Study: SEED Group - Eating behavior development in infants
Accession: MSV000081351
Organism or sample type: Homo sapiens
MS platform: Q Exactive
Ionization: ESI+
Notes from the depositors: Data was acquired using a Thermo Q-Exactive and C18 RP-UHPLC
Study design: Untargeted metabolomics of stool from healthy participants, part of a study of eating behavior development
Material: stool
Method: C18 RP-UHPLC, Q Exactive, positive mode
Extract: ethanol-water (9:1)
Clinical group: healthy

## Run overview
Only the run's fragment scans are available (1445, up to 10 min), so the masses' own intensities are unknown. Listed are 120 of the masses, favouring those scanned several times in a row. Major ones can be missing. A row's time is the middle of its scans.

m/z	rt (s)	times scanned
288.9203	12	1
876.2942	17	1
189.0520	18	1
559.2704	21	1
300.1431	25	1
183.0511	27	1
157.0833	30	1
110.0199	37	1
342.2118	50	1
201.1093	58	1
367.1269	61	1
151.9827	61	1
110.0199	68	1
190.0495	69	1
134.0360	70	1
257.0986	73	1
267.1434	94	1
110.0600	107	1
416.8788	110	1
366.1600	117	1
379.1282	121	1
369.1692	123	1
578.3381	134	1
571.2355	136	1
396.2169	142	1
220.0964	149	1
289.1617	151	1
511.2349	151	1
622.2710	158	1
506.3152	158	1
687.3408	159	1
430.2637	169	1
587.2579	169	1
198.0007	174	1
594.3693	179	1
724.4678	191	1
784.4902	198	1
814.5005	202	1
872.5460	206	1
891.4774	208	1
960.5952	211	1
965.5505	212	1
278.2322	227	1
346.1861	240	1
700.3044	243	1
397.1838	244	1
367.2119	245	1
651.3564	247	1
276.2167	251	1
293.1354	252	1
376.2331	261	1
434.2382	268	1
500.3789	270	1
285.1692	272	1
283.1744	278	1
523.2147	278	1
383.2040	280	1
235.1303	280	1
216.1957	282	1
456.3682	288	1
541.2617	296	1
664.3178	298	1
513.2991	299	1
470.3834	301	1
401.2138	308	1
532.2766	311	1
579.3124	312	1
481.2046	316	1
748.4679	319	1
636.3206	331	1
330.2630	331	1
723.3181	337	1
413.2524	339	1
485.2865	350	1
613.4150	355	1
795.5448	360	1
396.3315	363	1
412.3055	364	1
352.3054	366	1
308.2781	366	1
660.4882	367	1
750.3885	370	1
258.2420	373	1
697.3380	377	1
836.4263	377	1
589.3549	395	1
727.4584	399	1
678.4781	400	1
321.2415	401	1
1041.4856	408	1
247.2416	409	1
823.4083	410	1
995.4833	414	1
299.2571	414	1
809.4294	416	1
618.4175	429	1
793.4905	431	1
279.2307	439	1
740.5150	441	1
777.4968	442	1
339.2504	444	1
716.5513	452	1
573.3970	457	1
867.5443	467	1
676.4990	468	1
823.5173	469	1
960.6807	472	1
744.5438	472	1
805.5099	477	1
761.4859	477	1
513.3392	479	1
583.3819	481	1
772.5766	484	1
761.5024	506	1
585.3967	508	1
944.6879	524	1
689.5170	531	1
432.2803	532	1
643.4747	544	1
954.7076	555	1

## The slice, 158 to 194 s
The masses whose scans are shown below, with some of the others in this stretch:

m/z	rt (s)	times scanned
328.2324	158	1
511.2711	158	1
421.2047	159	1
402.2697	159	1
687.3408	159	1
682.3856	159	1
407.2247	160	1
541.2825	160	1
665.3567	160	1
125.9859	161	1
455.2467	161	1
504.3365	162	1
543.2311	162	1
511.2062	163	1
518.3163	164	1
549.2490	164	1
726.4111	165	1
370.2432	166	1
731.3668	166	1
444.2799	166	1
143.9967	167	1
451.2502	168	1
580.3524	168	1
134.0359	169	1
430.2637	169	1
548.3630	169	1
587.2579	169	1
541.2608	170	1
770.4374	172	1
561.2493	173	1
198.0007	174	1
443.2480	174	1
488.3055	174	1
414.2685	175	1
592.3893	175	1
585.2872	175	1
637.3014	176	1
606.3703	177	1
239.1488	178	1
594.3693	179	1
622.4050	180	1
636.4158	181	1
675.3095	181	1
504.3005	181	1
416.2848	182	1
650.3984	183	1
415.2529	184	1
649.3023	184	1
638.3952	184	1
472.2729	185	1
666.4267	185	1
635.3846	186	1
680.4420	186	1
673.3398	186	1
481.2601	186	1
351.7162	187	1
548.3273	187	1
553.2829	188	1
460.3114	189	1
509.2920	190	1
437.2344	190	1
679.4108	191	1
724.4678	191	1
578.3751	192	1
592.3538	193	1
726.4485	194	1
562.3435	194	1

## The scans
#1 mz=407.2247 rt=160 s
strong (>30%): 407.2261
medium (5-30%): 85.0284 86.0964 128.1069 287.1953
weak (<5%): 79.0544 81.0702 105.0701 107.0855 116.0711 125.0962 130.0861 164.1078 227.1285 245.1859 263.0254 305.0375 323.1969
Tentative composition C18H32N4NaO5+. Another ion of the same compound would help confirm this. (p = 0.61)

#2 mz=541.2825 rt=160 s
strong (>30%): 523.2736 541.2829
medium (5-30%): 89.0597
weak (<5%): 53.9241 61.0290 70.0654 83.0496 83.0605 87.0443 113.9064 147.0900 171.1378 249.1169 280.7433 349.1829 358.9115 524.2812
Ion C22H46NaO13+, likely [M+Na]+ of C22H46O13; structure open. This scan alone may not settle the call. (p = 0.70).
Chance of each structure for C22H46O13 [M+Na]+: OCCOCCOCCOCCOCCOCCOCCOCCOCCOCCOCC(O)O (in silico): 7%; OCCOCCOCCOCCOCCOCCOCCOCCOCCOCCOCCOO (in silico): 5%; something else: 88%

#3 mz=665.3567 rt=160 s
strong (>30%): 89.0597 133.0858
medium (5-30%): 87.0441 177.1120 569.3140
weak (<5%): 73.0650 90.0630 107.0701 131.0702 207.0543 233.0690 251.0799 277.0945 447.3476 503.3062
Ion C28H57O17+, likely [M+H]+ of C28H56O17; structure open. (p = 0.88).
Chance of each structure for C28H56O17 [M+H]+: OCCOCCOCCOCCOCCOCCOCCOCCOCCOCCOCCOC1OC(CO)C(O)C(O)C1O (in silico): 15%; something else: 85%

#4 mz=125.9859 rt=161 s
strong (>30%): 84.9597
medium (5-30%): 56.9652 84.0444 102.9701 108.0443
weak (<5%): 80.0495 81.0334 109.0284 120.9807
Reads as calcium adduct ion (CaC3H4NO2+). (p = 0.65)

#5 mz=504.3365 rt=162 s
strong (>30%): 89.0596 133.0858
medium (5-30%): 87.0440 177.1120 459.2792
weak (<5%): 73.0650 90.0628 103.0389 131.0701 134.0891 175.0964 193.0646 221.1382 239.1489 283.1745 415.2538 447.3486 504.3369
Tentatively CCOCCOCCOCCOCCOCCOCCOCCOCCOCCOCCO (C22H46O11, [M+NH4]+). (p = 0.64).
Chance of each structure for C22H46O11 [M+NH4]+: CCOCCOCCOCCOCCOCCOCCOCCOCCOCCOCCO: 64%; OCCOCCOCCOCCOCCCCOCCOCCOCCOCCOCCO: 3%; something else: 33%

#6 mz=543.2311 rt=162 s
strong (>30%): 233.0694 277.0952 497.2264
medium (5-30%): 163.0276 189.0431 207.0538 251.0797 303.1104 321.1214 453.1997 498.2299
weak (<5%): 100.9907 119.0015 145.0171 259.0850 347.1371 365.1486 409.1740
Tentative composition C26H36N2NaO9+. Another ion of the same compound would help confirm this. (p = 0.71)

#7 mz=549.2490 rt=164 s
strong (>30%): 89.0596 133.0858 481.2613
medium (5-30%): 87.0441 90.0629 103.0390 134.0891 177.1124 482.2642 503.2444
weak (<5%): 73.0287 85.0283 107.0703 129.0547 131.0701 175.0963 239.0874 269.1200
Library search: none. Candidate ion formulas, none certain: C27H42NaO8S+, score 0.21; C29H41O8S+, score 0.11. Small ions: 103.0390 C4H7O3+, 89.0596 C4H9O2+, 87.0441 C4H7O2+.

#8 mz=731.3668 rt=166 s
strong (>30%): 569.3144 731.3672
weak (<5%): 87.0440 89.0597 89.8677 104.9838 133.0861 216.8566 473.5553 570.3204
Ion C30H60NaO18+, likely [M+Na]+ of C30H60O18; structure open. (p = 0.76).
Chance of each structure for C30H60O18 [M+Na]+: OCCOCCOCCOCCOCCOCCOCCOCCOCCOCCOCCOCCOC1OC(CO)C(O)C(O)C1O (in silico): 16%; something else: 84%

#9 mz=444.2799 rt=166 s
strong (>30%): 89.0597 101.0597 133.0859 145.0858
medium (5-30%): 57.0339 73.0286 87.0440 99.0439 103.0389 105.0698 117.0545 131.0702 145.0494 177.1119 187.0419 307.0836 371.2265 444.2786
Ion C19H42NO10+, likely [M+NH4]+ of C19H38O10; structure open. (p = 0.83).
Chance of each structure for C19H38O10 [M+NH4]+: CCOC(=O)CCOCCOCCOCCOCCOCCOCCOCCO: 43%; OCCOCCOCCOCCOCCOCCOCCOCCOCC1CO1: 5%; something else: 52%

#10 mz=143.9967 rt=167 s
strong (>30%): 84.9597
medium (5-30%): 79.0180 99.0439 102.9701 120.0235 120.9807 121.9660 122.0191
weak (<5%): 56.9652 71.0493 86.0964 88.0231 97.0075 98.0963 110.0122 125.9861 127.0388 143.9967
Reads as inorganic or metal-containing ion. (p = 0.80)

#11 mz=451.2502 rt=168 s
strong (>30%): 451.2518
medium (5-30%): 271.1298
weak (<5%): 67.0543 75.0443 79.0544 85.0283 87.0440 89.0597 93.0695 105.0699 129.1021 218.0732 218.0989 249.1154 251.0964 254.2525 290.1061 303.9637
Composition C19H40NaO10+; not identified further. Another ion of the same compound would help confirm this.

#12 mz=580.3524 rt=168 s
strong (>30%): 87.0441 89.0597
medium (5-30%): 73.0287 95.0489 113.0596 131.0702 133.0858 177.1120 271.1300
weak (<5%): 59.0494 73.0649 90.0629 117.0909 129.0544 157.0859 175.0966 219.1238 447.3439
Tentative composition C24H54NO14+. (p = 0.66). Likely class: Organooxygen compounds.
Chance of each structure for C24H50O14 [M+NH4]+: OCCOCCOCCOCCOCCOCCOCCOCCOCCOCCOCCOCCOO: 20%; OCCOCCOCCOCCOCCOCCOOCCOCCOCCOCCOCCOCCO: 4%; something else: 76%

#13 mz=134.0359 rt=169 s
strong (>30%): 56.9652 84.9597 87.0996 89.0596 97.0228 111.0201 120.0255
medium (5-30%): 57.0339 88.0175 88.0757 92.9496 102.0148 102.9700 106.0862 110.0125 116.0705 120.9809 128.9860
Reads as calcium adduct ion (CaC2H10N2O2+). (p = 0.78)

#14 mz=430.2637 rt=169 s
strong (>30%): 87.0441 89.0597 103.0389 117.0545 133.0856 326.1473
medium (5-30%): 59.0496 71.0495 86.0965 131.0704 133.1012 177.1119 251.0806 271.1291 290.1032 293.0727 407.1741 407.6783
Ion C18H40NO10+, likely [M+NH4]+ of C18H36O10; structure open. This scan alone may not settle the call. (p = 0.86).
Chance of each structure for C18H36O10 [M+NH4]+: COC(=O)CCOCCOCCOCCOCCOCCOCCOCCO: 10%; O=CCOCCOCCOCCOCCOCCOCCOCCOCCO (in silico): 4%; something else: 86%

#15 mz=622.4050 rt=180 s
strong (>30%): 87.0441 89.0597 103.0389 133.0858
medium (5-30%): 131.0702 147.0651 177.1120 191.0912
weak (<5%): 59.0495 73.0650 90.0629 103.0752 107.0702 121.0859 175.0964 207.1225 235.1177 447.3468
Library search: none. Candidate ion formulas, none certain: C33H56N3O8+, score 0.26; C31H61NO9P+, score 0.14. Small ions: 131.0702 C6H11O3+, 103.0389 C4H7O3+, 89.0597 C4H9O2+, 87.0441 C4H7O2+.

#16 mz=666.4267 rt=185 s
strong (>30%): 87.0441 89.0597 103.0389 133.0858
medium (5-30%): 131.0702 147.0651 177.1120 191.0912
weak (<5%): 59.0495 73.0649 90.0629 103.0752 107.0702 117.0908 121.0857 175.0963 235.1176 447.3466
Ion C29H64NO15+, likely [M+NH4]+ of C29H60O15; structure open. (p = 0.80).
Chance of each structure for C29H60O15 [M+NH4]+: COCCOCCOCCOCCOCCOCCOCCOCCOCCOCCOCCOCCOCCOCCO: 16%; OCCOCCOCCOCCOCCOCCOCCCOCCOCCOCCOCCOCCOCCOCCO (in silico): 6%; something else: 78%

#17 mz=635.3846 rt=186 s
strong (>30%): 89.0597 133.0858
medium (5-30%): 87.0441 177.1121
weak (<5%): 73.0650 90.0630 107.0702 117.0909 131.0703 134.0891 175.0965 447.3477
[M+H]+ of C28H58O15, probably HO-PEG14-OH, OCCOCCOCCOCCOCCOCCOCCOCCOCCOCCOCCOCCOCCOCCO. (p = 0.83). Likely class: Organooxygen compounds.
Chance of each structure for C28H58O15 [M+H]+: HO-PEG14-OH, OCCOCCOCCOCCOCCOCCOCCOCCOCCOCCOCCOCCOCCOCCO: 83%; something else: 17%

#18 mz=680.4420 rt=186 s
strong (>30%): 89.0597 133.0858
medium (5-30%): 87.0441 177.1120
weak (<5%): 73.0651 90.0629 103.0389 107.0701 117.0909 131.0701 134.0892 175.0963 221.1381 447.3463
Ion C30H66NO15+, likely [M+NH4]+ of C30H62O15; structure open. (p = 0.87). Likely class: Organooxygen compounds.
Chance of each structure for C30H62O15 [M+NH4]+: CCOCCOCCOCCOCCOCCOCCOCCOCCOCCOCCOCCOCCOCCOCCO: 43%; OCCOCCOCCOCCOCCOCCOCCCCOCCOCCOCCOCCOCCOCCOCCO: 17%; something else: 40%

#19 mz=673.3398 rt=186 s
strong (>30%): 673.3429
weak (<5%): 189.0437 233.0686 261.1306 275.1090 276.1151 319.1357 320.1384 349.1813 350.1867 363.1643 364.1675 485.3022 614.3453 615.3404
Appears at about the same time as scan 17, and together they fit one molecule, C28H58O15, as [M+H]+ there and [M+K]+ here. The ion is then C28H58KO15+.

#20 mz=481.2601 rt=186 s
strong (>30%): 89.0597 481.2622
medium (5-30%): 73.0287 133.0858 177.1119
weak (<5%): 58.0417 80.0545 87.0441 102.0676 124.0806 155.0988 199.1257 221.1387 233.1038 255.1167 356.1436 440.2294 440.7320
Tentatively decaethylene glycol, OCCOCCOCCOCCOCCOCCOCCOCCOCCOCCO (C20H42O11, [M+Na]+). (p = 0.64).
Chance of each structure for C20H42O11 [M+Na]+: decaethylene glycol, OCCOCCOCCOCCOCCOCCOCCOCCOCCOCCO: 64%; something else: 36%

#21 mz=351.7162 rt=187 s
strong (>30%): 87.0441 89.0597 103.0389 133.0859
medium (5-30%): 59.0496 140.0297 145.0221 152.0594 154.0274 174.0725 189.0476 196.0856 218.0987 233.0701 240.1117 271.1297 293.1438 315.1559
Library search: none. No confident formula. Small ions: 103.0389 C4H7O3+, 89.0597 C4H9O2+, 87.0441 C4H7O2+, 59.0496 C3H7O+.

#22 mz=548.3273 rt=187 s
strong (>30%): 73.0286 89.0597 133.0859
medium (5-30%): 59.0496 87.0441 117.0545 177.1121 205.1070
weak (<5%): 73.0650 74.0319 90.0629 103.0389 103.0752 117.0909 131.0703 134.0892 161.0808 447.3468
Ion C23H50NO13+, likely [M+NH4]+ of C23H46O13; structure open. (p = 0.88). Likely class: Carboxylic acids and derivatives.
Chance of each structure for C23H46O13 [M+NH4]+: O=COCCOCCOCCOCCOCCOCCOCCOCCOCCOCCOCCO (in silico): 20%; something else: 80%

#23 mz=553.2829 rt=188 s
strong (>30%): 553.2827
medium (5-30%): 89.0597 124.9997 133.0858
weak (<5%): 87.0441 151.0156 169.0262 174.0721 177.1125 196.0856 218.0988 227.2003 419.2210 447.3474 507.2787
Elutes with scan 22, and the two masses fit one molecule, C23H46O13, as [M+NH4]+ there and [M+Na]+ here. That would make the ion C23H46NaO13+.

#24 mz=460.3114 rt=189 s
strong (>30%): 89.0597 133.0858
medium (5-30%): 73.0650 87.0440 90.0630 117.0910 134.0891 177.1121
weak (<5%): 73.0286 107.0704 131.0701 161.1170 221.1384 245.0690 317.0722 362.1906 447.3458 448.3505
[M+NH4]+ of C20H42O10, probably PEG-10EO, CCOCCOCCOCCOCCOCCOCCOCCOCCOCCO. (p = 0.73). Likely class: Organooxygen compounds.
Chance of each structure for C20H42O10 [M+NH4]+: PEG-10EO, CCOCCOCCOCCOCCOCCOCCOCCOCCOCCO: 73%; something else: 27%

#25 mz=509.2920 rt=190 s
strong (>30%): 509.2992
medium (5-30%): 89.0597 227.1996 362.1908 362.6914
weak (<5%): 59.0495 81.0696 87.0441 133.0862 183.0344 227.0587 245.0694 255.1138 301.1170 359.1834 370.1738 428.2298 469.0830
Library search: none. No confident formula. Small ions: 89.0597 C4H9O2+, 87.0441 C4H7O2+.

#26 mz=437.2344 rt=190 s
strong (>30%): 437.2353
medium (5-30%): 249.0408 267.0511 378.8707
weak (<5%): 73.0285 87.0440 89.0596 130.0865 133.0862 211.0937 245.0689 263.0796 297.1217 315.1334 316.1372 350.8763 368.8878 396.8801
Tentative composition C18H38NaO10+.

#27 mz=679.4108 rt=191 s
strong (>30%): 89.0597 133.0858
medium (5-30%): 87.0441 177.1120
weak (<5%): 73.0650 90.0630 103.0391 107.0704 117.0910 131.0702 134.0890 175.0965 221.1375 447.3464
[M+H]+ of C30H62O16, probably HO-PEG15-OH, OCCOCCOCCOCCOCCOCCOCCOCCOCCOCCOCCOCCOCCOCCOCCO. (p = 0.86). Likely class: Organooxygen compounds.
Chance of each structure for C30H62O16 [M+H]+: HO-PEG15-OH, OCCOCCOCCOCCOCCOCCOCCOCCOCCOCCOCCOCCOCCOCCOCCO: 86%; something else: 14%

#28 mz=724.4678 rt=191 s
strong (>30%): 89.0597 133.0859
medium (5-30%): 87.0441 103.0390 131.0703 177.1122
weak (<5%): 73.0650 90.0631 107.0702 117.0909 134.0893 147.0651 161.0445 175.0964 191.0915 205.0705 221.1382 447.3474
Tentative composition C32H70NO16+. (p = 0.59).
Chance of each structure for C32H66O16 [M+NH4]+: OCCOCCOCCOCCOCCOCCOCCOCCCCOCCOCCOCCOCCOCCOCCOCCO (in silico): 11%; CCOCCOCCOCCOCCOCCOCCOCCOCCOCCOCCOCCOCCOCCOCCOCCO: 4%; something else: 85%

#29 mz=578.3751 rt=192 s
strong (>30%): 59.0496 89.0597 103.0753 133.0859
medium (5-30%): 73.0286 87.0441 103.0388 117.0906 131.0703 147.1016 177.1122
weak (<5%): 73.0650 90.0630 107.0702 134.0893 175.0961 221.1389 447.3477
[M+NH4]+ of C25H52O13, probably COCCOCCOCCOCCOCCOCCOCCOCCOCCOCCOCCOCCO. (p = 0.73). Likely class: Organooxygen compounds.
Chance of each structure for C25H52O13 [M+NH4]+: COCCOCCOCCOCCOCCOCCOCCOCCOCCOCCOCCOCCO: 73%; something else: 27%

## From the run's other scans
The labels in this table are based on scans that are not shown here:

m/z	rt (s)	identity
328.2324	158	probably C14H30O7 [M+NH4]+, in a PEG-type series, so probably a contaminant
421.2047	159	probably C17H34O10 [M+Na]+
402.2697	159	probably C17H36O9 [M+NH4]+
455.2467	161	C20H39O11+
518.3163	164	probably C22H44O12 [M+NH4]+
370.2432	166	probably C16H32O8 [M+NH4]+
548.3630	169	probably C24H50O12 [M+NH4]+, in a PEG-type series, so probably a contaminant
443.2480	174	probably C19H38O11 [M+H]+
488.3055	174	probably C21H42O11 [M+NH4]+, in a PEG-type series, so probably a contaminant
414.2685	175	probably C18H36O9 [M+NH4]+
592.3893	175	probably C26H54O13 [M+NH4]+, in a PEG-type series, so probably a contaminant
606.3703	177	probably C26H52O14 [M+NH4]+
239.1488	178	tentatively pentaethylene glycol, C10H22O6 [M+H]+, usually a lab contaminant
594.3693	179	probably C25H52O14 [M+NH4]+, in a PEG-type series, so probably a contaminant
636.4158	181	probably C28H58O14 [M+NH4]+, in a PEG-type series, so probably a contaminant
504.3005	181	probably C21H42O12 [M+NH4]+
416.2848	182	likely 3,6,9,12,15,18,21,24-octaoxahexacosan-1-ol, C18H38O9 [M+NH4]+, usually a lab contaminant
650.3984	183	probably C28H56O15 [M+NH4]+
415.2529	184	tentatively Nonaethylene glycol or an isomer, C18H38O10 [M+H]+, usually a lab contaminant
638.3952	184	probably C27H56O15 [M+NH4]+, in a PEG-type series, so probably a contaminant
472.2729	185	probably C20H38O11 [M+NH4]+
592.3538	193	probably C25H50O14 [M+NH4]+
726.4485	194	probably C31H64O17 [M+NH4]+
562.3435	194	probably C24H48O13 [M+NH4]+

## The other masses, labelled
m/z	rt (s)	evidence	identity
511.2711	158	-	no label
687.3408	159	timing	probably [M+Na]+ of the molecule that gives 665.3567 (C28H56O17)
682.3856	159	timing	probably [M+NH4]+ of the molecule that gives 665.3567 (C28H56O17)
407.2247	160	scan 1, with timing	tentatively C18H32N4NaO5+, though it may just be [M+Na]+ of the molecule that gives 402.2697 (C17H36O9)
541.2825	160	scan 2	probably C22H46O13 [M+Na]+
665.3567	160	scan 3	probably C28H56O17 [M+H]+
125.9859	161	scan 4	probably a calcium adduct ion
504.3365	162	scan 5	tentatively CCOCCOCCOCCOCCOCCOCCOCCOCCOCCOCCO, C22H46O11 [M+NH4]+, usually a lab contaminant
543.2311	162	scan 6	tentatively C26H36N2NaO9+
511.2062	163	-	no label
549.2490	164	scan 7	no label
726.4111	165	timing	probably [M+NH4]+ of the molecule that gives 731.3668 (C30H60O18), in a PEG-type series, so probably a contaminant
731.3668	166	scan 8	probably C30H60O18 [M+Na]+, in a PEG-type series, so probably a contaminant
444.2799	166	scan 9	probably C19H38O10 [M+NH4]+, in a PEG-type series, so probably a contaminant
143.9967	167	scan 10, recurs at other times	probably an inorganic or metal-containing ion (perhaps background, or a peak's tail)
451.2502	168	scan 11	probably C19H40NaO10+
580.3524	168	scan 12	tentatively C24H54NO14+
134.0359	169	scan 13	probably a calcium adduct ion
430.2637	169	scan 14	probably C18H36O10 [M+NH4]+
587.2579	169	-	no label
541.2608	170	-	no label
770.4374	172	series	probably an ethoxylated polymer, one of a series with steps of C2H4O
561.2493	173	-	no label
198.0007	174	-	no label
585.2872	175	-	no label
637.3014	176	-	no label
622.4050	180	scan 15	no label
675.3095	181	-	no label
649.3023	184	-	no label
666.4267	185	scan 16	probably C29H60O15 [M+NH4]+
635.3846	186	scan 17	likely HO-PEG14-OH, C28H58O15 [M+H]+, usually a lab contaminant
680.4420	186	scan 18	probably C30H62O15 [M+NH4]+, in a PEG-type series, so probably a contaminant
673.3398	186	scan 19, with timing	probably [M+K]+ of the molecule that gives 635.3846 (likely HO-PEG14-OH), usually a lab contaminant
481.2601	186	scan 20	tentatively decaethylene glycol, C20H42O11 [M+Na]+, usually a lab contaminant
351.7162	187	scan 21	no label
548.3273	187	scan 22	probably C23H46O13 [M+NH4]+
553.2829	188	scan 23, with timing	probably [M+Na]+ of the molecule that gives 548.3273 (C23H46O13)
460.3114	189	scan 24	likely PEG-10EO, C20H42O10 [M+NH4]+, usually a lab contaminant
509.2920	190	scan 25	no label
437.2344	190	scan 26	tentatively C18H38NaO10+
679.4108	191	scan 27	likely HO-PEG15-OH, C30H62O16 [M+H]+, usually a lab contaminant
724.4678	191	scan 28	tentatively C32H70NO16+, in a PEG-type series, so probably a contaminant
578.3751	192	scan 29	likely COCCOCCOCCOCCOCCOCCOCCOCCOCCOCCOCCOCCO, C25H52O13 [M+NH4]+, usually a lab contaminant

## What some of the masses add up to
- At 160 s, 3 masses probably come from one molecule, C28H56O17: 665.3567 [M+H]+, 687.3408 [M+Na]+ and 682.3856 [M+NH4]+.
- At 166 s, 2 masses probably come from one molecule, C30H60O18, in a PEG-type series, so probably a contaminant: 731.3668 [M+Na]+ and 726.4111 [M+NH4]+.
- At 186 s, 2 masses probably come from one molecule, likely HO-PEG14-OH (C28H58O15), usually a lab contaminant: 635.3846 [M+H]+ and 673.3398 [M+K]+.
- At 187 s, 2 masses probably come from one molecule, C23H46O13: 548.3273 [M+NH4]+ and 553.2829 [M+Na]+.